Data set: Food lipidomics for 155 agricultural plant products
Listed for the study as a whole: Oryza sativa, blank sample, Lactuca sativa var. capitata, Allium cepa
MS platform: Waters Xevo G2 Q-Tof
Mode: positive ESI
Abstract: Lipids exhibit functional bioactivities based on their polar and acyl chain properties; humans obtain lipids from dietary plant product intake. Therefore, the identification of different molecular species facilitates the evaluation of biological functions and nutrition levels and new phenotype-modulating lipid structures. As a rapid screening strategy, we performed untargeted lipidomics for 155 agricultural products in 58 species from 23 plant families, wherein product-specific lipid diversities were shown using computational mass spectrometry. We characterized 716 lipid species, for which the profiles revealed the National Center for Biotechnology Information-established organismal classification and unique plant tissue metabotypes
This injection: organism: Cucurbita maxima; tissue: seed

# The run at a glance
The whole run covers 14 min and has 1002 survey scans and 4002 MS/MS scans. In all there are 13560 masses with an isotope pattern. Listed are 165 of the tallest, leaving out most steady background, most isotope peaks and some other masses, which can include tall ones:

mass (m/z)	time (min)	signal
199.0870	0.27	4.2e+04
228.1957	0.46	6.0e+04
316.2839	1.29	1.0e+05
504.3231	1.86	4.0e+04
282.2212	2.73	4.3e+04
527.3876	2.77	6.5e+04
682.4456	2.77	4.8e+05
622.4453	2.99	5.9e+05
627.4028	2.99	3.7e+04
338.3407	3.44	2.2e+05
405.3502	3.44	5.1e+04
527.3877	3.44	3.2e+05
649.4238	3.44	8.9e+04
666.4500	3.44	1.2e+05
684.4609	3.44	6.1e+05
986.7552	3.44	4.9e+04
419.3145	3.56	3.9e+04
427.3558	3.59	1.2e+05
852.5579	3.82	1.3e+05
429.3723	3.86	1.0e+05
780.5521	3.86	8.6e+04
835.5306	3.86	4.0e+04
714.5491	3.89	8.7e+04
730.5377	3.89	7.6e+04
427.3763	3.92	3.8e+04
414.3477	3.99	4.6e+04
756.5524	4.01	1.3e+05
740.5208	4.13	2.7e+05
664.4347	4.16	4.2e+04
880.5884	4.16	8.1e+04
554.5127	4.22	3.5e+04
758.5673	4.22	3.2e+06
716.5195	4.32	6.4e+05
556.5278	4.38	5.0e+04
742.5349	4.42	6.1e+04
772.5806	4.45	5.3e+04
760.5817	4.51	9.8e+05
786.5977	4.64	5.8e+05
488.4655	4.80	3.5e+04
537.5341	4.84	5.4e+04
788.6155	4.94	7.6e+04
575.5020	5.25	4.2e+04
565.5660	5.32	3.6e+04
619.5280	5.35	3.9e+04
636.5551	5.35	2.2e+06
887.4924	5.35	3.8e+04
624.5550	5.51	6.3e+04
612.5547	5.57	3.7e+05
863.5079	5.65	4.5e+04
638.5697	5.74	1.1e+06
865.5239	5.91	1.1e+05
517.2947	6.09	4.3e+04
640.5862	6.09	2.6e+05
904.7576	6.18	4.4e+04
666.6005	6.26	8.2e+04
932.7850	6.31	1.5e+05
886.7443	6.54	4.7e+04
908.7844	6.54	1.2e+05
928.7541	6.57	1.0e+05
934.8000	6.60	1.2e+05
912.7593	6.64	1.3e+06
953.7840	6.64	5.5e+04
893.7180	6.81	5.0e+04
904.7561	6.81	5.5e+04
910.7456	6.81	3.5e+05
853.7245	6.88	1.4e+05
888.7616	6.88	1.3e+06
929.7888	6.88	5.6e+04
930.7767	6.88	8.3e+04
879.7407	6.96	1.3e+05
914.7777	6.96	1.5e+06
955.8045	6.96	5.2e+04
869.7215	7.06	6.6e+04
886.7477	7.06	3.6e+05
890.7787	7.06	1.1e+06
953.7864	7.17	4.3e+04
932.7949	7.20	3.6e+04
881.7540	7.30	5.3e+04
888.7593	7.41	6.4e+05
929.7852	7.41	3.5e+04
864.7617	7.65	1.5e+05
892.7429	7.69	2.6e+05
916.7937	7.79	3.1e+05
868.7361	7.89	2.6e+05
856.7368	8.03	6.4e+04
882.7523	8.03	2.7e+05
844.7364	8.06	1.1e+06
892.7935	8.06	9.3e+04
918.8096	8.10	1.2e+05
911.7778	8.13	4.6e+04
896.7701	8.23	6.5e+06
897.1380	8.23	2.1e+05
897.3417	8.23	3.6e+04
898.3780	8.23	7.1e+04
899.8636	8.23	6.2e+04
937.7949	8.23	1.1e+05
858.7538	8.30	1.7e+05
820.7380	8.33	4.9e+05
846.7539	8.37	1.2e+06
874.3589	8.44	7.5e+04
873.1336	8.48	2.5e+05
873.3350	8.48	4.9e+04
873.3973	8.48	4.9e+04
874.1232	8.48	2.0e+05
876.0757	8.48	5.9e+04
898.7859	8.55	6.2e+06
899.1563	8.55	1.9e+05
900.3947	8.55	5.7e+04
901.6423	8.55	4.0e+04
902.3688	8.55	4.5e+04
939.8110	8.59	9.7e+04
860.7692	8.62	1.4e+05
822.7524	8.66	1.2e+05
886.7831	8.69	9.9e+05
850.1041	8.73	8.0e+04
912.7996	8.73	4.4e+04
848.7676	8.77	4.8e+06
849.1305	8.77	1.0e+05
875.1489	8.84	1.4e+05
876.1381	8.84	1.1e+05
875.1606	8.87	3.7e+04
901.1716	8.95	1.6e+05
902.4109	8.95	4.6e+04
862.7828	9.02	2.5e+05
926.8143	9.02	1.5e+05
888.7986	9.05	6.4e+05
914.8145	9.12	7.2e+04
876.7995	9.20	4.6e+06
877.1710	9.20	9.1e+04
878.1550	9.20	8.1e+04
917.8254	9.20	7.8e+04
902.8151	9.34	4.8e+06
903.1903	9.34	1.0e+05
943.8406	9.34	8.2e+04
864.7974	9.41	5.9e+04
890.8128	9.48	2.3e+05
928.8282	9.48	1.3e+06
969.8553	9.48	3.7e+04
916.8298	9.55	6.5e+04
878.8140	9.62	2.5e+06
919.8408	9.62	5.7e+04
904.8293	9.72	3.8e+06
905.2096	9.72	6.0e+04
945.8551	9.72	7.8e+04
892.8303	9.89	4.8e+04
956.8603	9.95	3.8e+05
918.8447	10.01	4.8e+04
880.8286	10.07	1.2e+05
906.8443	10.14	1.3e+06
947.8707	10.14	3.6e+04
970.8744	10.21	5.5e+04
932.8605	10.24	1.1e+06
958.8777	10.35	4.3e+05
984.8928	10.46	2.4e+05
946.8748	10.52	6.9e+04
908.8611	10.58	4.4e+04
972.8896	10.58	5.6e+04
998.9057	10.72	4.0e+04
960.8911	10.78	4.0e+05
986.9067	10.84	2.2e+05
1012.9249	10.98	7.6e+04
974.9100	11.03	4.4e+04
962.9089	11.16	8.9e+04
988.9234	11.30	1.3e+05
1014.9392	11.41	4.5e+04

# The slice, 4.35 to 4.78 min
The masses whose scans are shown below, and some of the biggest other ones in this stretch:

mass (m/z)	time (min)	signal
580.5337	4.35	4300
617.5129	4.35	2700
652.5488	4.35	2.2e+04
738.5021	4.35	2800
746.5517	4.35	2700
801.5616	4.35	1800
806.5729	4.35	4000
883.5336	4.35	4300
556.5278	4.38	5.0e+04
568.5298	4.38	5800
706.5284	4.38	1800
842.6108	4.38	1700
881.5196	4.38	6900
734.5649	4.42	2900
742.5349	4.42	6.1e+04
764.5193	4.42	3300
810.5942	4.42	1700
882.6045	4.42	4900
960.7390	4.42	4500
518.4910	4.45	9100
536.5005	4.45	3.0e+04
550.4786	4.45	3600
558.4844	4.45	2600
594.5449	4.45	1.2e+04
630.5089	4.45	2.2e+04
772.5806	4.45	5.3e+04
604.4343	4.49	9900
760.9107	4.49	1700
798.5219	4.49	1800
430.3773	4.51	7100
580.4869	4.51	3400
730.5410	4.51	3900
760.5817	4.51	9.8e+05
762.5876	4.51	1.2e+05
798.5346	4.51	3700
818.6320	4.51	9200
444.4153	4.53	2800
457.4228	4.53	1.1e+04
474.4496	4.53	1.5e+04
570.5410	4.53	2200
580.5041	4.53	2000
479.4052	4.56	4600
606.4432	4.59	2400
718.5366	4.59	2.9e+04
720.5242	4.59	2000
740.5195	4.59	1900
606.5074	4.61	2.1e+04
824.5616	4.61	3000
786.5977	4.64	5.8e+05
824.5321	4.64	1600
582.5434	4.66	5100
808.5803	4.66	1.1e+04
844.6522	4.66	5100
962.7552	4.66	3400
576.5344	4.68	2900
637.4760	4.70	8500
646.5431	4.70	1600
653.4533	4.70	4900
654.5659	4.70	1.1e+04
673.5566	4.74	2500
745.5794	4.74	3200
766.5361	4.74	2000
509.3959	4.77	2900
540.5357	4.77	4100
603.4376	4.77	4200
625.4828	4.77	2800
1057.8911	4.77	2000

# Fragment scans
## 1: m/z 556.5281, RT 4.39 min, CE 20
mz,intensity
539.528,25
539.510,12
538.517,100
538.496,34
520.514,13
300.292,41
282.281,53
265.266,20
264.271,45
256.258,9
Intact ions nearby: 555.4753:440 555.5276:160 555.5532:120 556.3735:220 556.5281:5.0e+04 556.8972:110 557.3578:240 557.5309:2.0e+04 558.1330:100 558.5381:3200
Tentatively the lipid Cer 34:0;O3 (C34H69NO4, [M+H]+). A better scan would help confirm this.
Fragment ions:
  282.281 = C18H36NO+
  538.517 = C34H68NO3+ (H2O lost)

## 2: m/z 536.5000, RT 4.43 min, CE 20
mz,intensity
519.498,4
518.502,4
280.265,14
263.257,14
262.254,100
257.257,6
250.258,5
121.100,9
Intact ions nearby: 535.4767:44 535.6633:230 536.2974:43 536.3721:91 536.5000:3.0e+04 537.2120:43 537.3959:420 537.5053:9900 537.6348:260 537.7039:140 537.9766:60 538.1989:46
Tentatively the lipid Cer 34:2;O2 (C34H65NO3, [M+H]+).
Fragment ions:
  121.100 = C9H13+
  262.254 = C18H32N+
  280.265 = C18H34NO+

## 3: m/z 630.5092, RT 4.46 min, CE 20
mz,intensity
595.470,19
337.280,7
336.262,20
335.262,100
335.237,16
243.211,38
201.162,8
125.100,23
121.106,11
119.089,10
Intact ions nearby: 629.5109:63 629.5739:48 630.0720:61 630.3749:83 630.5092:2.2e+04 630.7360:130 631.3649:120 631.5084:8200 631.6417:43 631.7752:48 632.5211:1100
Composition C39H68NO5+; not identified further. A better scan would help confirm this.
Fragment ions:
  243.211 = C18H27+
  335.237 = C24H31O+
  335.262 = C24H33N+•
  595.470 = C39H63O4+ (H2O + NH3 lost)

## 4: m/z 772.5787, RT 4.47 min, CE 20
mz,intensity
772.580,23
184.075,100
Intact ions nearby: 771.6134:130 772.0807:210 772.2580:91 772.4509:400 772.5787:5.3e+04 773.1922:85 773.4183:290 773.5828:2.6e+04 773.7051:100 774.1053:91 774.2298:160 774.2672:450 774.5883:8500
Best ion formula, uncertain: C43H83NO8P+.
Fragment ions:
  184.075 = C12H10NO+
  772.580 = precursor

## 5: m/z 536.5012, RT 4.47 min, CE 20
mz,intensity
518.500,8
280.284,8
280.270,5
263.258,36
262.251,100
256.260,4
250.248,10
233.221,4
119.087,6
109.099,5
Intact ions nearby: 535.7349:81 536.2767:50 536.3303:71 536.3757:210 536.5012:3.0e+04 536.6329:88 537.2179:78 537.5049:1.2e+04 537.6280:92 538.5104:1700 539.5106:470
Tentatively the lipid Cer 34:2;O2 (C34H65NO3, [M+H]+). A better scan would help confirm this.
Fragment ions:
  262.251 = C18H32N+

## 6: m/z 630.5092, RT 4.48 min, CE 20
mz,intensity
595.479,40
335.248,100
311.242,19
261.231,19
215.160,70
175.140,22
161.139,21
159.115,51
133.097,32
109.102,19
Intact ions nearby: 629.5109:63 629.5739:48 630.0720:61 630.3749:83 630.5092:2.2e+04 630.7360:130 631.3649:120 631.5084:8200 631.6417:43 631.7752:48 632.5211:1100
Composition C39H68NO5+; not identified further. A better scan would help confirm this. Much of the strong signal is not assigned to this ion.

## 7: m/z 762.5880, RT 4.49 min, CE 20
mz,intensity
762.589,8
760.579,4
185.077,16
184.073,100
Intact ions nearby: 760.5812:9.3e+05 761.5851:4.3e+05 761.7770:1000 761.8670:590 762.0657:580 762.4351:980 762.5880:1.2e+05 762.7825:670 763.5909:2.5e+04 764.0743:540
Likely the lipid PC 34:1 (C42H82NO8P, [M+H]+). The selected precursor is its M+2 isotope peak.

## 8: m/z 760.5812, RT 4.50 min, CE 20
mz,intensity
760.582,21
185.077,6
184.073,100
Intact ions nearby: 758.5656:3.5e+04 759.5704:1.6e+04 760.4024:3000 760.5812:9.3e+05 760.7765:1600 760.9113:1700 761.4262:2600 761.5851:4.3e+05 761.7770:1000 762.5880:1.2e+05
Ion C42H83NO8P+, likely [M+H]+ of C42H82NO8P; structure open. Class: Glycerophospholipids.
Fragment ions:
  184.073 = C5H15NO4P+
  760.582 = precursor

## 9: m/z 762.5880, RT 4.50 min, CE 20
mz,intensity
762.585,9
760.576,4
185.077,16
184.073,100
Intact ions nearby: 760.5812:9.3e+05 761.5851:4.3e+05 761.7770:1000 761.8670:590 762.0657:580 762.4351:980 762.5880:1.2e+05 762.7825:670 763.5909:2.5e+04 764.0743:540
Likely the lipid PC 34:1 (C42H82NO8P, [M+H]+). The selected precursor is its M+2 isotope peak.

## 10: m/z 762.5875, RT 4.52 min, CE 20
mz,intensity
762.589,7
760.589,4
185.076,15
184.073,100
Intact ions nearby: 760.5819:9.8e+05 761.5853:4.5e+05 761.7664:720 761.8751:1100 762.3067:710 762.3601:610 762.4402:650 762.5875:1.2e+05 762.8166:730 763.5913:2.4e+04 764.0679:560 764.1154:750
Likely the lipid PC 34:1 (C42H82NO8P, [M+H]+). The selected precursor is its M+2 isotope peak.

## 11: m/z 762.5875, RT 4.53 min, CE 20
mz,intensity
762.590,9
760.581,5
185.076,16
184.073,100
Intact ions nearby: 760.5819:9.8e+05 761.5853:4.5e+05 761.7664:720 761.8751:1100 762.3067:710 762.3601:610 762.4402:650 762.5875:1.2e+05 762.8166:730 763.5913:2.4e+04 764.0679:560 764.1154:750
Likely the lipid PC 34:1 (C42H82NO8P, [M+H]+). The selected precursor is its M+2 isotope peak.

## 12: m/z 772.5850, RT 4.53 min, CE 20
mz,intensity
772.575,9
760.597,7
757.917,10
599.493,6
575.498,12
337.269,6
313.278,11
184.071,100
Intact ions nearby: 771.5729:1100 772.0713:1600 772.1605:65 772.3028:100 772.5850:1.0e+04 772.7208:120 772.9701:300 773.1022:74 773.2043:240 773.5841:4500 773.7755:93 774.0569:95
Composition C43H83NO8P+; not identified further. A better scan would help confirm this.

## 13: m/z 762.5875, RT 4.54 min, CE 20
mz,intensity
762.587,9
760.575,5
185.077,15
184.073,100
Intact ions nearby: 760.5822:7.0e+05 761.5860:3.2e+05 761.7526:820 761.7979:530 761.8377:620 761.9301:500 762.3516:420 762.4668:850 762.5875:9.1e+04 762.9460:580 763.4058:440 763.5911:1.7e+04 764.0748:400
Likely the lipid PC 34:1 (C42H82NO8P, [M+H]+). The selected precursor is its M+2 isotope peak.

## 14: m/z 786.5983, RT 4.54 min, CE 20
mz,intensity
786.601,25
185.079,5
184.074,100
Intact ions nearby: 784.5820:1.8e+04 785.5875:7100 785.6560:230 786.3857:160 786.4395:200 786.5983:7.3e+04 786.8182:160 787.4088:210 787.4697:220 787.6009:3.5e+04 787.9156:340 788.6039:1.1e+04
Composition C44H85NO8P+; not identified further. A better scan would help confirm this.
Fragment ions:
  184.074 = C5H15NO4P+
  786.601 = precursor

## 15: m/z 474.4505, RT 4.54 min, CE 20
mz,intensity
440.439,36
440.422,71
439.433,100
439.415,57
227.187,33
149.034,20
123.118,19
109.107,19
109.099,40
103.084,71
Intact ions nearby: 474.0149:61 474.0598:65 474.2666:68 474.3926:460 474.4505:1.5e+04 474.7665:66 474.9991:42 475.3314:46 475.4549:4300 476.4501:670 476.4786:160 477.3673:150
Best ion formula, uncertain: C28H60NO4+.

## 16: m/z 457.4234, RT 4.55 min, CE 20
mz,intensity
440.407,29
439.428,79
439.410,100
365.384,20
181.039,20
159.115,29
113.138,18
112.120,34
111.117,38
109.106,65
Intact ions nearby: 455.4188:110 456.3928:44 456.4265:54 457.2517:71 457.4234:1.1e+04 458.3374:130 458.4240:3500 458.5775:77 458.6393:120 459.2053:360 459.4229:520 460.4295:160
Best ion formula, uncertain: C28H57O4+. Much of the strong signal is not assigned to this ion.

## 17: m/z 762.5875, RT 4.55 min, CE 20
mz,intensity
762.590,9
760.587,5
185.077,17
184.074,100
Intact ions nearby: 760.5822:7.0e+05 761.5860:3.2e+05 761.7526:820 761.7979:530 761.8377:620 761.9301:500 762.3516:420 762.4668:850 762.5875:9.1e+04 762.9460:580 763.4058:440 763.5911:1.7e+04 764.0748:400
Likely the lipid PC 34:1 (C42H82NO8P, [M+H]+). The selected precursor is its M+2 isotope peak.

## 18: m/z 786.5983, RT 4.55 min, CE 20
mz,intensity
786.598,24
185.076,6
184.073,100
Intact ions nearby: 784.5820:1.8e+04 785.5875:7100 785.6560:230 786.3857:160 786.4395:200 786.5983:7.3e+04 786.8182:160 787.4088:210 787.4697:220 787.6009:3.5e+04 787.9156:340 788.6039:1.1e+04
Best ion formula, uncertain: C44H85NO8P+. Class: Glycerophospholipids.
Fragment ions:
  184.073 = C5H15NO4P+
  786.598 = precursor

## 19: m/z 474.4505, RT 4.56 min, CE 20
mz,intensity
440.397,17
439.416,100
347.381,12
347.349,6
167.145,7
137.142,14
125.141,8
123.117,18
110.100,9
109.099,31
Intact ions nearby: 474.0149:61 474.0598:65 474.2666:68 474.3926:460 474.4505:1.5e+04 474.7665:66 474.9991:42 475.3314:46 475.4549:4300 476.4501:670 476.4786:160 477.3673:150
Likely the lipid MG 25:0 (C28H56O4, [M+NH4]+).
Fragment ions:
  123.117 = C9H15+
  439.416 = C28H55O3+ (H2O + NH3 lost)

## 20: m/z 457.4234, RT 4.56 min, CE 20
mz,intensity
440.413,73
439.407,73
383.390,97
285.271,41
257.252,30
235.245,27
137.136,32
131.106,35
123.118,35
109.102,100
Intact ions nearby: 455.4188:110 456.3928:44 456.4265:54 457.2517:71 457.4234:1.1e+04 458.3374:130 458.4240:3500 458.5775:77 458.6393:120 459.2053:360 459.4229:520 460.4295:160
Composition C28H57O4+; not identified further.

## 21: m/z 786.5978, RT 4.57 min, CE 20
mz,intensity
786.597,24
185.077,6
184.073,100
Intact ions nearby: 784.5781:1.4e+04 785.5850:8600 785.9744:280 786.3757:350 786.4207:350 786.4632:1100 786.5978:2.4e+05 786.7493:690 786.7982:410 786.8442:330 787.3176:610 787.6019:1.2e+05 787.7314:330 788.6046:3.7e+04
Composition C44H85NO8P+; not identified further. Class: Glycerophospholipids. A better scan would help confirm this.
Fragment ions:
  184.073 = C5H15NO4P+
  786.597 = precursor

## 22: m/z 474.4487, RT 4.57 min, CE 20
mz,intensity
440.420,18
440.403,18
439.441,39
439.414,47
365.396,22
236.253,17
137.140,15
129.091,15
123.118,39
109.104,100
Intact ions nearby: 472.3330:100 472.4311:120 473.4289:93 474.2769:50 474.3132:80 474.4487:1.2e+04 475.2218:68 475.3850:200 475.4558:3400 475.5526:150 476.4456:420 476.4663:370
Best ion formula, uncertain: C28H60NO4+. This ion alone may not settle the call. Much of the strong signal is not assigned to this ion.

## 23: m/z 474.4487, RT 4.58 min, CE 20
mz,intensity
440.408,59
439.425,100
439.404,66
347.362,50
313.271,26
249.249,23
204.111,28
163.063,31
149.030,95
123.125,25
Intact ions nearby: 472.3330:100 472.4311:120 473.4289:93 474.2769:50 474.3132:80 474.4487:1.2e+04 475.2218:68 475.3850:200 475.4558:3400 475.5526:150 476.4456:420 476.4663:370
Best ion formula, uncertain: C28H60NO4+. This ion alone may not settle the call. Much of the strong signal is not assigned to this ion.

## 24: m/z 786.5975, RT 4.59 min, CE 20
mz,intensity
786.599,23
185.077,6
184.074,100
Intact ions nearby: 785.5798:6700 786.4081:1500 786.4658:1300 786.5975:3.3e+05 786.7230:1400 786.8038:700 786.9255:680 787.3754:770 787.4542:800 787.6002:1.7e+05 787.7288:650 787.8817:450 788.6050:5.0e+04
Composition C44H85NO8P+; not identified further. Class: Glycerophospholipids. A better scan would help confirm this.
Fragment ions:
  184.074 = C5H15NO4P+
  786.599 = precursor

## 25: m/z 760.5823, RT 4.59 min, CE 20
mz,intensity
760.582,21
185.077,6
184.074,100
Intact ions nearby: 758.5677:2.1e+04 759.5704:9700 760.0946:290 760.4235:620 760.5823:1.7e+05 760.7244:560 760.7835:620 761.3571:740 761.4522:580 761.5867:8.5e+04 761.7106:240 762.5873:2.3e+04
Likely the lipid PC 34:1 (C42H82NO8P, [M+H]+).
Fragment ions:
  184.074 = C5H15NO4P+
  760.582 = precursor

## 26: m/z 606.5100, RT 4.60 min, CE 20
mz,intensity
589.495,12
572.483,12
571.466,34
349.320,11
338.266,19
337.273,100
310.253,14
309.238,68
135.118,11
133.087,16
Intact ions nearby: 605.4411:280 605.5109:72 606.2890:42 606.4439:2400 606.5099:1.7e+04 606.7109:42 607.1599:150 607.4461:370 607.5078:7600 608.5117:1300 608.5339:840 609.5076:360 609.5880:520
Ion C37H68NO5+, likely [M+NH4]+ of C37H64O5; structure open.

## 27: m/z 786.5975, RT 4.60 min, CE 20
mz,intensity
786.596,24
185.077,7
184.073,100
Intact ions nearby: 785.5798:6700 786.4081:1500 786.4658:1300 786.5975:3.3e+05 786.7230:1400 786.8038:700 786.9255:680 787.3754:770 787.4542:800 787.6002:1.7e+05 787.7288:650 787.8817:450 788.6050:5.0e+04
Composition C44H85NO8P+; not identified further. Class: Glycerophospholipids. A better scan would help confirm this.
Fragment ions:
  184.073 = C5H15NO4P+
  786.596 = precursor

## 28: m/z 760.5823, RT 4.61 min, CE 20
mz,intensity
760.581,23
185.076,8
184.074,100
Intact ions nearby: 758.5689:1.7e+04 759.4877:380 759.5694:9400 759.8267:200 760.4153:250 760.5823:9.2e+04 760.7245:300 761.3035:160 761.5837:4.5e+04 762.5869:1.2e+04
Ion C42H83NO8P+, likely [M+H]+ of C42H82NO8P; structure open. Class: Glycerophospholipids.
Fragment ions:
  184.074 = C5H15NO4P+
  760.581 = precursor

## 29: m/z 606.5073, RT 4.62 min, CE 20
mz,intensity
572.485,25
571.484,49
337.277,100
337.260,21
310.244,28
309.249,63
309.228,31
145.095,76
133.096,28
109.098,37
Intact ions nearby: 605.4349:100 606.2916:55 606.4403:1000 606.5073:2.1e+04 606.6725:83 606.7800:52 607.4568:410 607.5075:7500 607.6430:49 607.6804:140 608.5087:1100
Composition C37H68NO5+; not identified further. Much of the strong signal is not assigned to this ion.

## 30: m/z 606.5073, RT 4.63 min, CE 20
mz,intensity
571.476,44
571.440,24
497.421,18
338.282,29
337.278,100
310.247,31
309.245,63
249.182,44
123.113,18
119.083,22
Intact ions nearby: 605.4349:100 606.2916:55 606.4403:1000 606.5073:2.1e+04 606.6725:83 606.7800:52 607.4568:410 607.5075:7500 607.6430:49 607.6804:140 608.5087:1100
Composition C37H68NO5+; not identified further. Much of the strong signal is not assigned to this ion.

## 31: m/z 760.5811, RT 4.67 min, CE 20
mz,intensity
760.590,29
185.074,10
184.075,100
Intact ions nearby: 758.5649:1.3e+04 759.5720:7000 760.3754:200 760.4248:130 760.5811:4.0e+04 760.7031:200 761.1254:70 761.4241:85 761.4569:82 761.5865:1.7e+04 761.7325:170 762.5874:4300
Ion C42H83NO8P+, likely [M+H]+ of C42H82NO8P; structure open.

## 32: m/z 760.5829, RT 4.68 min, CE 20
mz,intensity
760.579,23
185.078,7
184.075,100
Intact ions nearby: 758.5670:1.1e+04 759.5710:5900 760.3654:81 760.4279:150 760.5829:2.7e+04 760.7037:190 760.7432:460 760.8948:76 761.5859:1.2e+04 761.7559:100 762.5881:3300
Ion C42H83NO8P+, likely [M+H]+ of C42H82NO8P; structure open. Class: Glycerophospholipids.

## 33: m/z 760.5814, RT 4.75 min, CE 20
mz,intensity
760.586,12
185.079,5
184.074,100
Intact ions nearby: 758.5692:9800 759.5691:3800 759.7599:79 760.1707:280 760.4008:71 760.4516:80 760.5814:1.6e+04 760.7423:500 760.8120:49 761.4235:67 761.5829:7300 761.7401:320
Ion C42H83NO8P+, likely [M+H]+ of C42H82NO8P; structure open. Class: Glycerophospholipids.
Fragment ions:
  184.074 = C5H15NO4P+
  760.586 = precursor

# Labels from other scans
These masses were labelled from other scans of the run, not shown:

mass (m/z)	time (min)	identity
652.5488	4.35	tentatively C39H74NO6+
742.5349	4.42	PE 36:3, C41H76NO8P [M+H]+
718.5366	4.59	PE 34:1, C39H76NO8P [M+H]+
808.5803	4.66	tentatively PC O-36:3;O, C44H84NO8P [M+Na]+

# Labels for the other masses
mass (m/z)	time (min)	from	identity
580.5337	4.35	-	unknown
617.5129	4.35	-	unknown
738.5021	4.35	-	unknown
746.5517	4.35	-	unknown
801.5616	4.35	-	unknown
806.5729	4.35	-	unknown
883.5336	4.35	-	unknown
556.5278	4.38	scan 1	tentatively Cer 34:0;O3, C34H69NO4 [M+H]+
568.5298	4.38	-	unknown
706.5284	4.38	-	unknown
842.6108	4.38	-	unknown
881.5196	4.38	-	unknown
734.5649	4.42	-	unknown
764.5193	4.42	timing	probably [M+Na]+ of the molecule that gives 742.5349 (PE 36:3)
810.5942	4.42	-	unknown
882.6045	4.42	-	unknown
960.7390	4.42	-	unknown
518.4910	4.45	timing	probably [M+H-H2O]+ of the molecule that gives 536.5005 (tentatively Cer 34:2;O2)
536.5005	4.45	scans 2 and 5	tentatively Cer 34:2;O2, C34H65NO3 [M+H]+
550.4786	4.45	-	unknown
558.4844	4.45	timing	probably [M+Na]+ of the molecule that gives 536.5005 (tentatively Cer 34:2;O2)
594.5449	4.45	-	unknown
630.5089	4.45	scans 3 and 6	probably C39H68NO5+
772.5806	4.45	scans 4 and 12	tentatively C43H83NO8P+
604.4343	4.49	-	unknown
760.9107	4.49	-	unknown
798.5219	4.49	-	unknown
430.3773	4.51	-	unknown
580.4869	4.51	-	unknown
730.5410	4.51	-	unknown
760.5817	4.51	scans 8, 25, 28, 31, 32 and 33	likely PC 34:1, C42H82NO8P [M+H]+
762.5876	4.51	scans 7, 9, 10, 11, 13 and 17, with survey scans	probably an isotope peak of 760.5817
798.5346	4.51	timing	probably [M+K]+ of the molecule that gives 760.5817 (likely PC 34:1)
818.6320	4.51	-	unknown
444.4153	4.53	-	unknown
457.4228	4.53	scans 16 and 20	tentatively C28H57O4+ (the spectrum may be mixed)
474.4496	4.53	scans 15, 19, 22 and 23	likely MG 25:0, C28H56O4 [M+NH4]+
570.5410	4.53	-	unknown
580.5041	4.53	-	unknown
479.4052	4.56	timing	probably [M+Na]+ of the molecule that gives 474.4496 (likely MG 25:0)
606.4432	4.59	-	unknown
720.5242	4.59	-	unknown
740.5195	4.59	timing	probably [M+Na]+ of the molecule that gives 718.5366 (PE 34:1)
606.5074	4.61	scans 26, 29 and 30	probably C37H64O5 [M+NH4]+
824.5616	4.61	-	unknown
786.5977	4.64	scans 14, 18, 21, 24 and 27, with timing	probably [M+H]+ of the molecule that gives 808.5803 (tentatively PC O-36:3;O)
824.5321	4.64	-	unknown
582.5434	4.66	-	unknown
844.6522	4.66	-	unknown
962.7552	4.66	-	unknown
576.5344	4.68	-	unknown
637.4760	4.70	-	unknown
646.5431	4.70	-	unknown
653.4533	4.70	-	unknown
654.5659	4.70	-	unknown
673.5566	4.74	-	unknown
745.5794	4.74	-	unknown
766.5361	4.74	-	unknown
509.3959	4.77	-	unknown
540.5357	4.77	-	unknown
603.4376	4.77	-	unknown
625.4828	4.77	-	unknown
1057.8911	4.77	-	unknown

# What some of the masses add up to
- At 4.42 min, 2 masses probably come from one molecule, PE 36:3 (C41H76NO8P): 742.5349 [M+H]+ and 764.5193 [M+Na]+.
- At 4.45 min, 3 masses probably come from one molecule, tentatively Cer 34:2;O2 (C34H65NO3): 536.5005 [M+H]+, 558.4844 [M+Na]+ and 518.4910 [M+H-H2O]+.
- At 4.51 min, 2 masses probably come from one molecule, likely PC 34:1 (C42H82NO8P): 760.5817 [M+H]+ and 798.5346 [M+K]+.
- At 4.53 min, 2 masses probably come from one molecule, likely MG 25:0 (C28H56O4): 474.4496 [M+NH4]+ and 479.4052 [M+Na]+.
- At 4.59 min, 2 masses probably come from one molecule, PE 34:1 (C39H76NO8P): 718.5366 [M+H]+ and 740.5195 [M+Na]+.
- At 4.66 min, 2 masses probably come from one molecule, tentatively PC O-36:3;O (C44H84NO8P): 808.5803 [M+Na]+ and 786.5977 [M+H]+.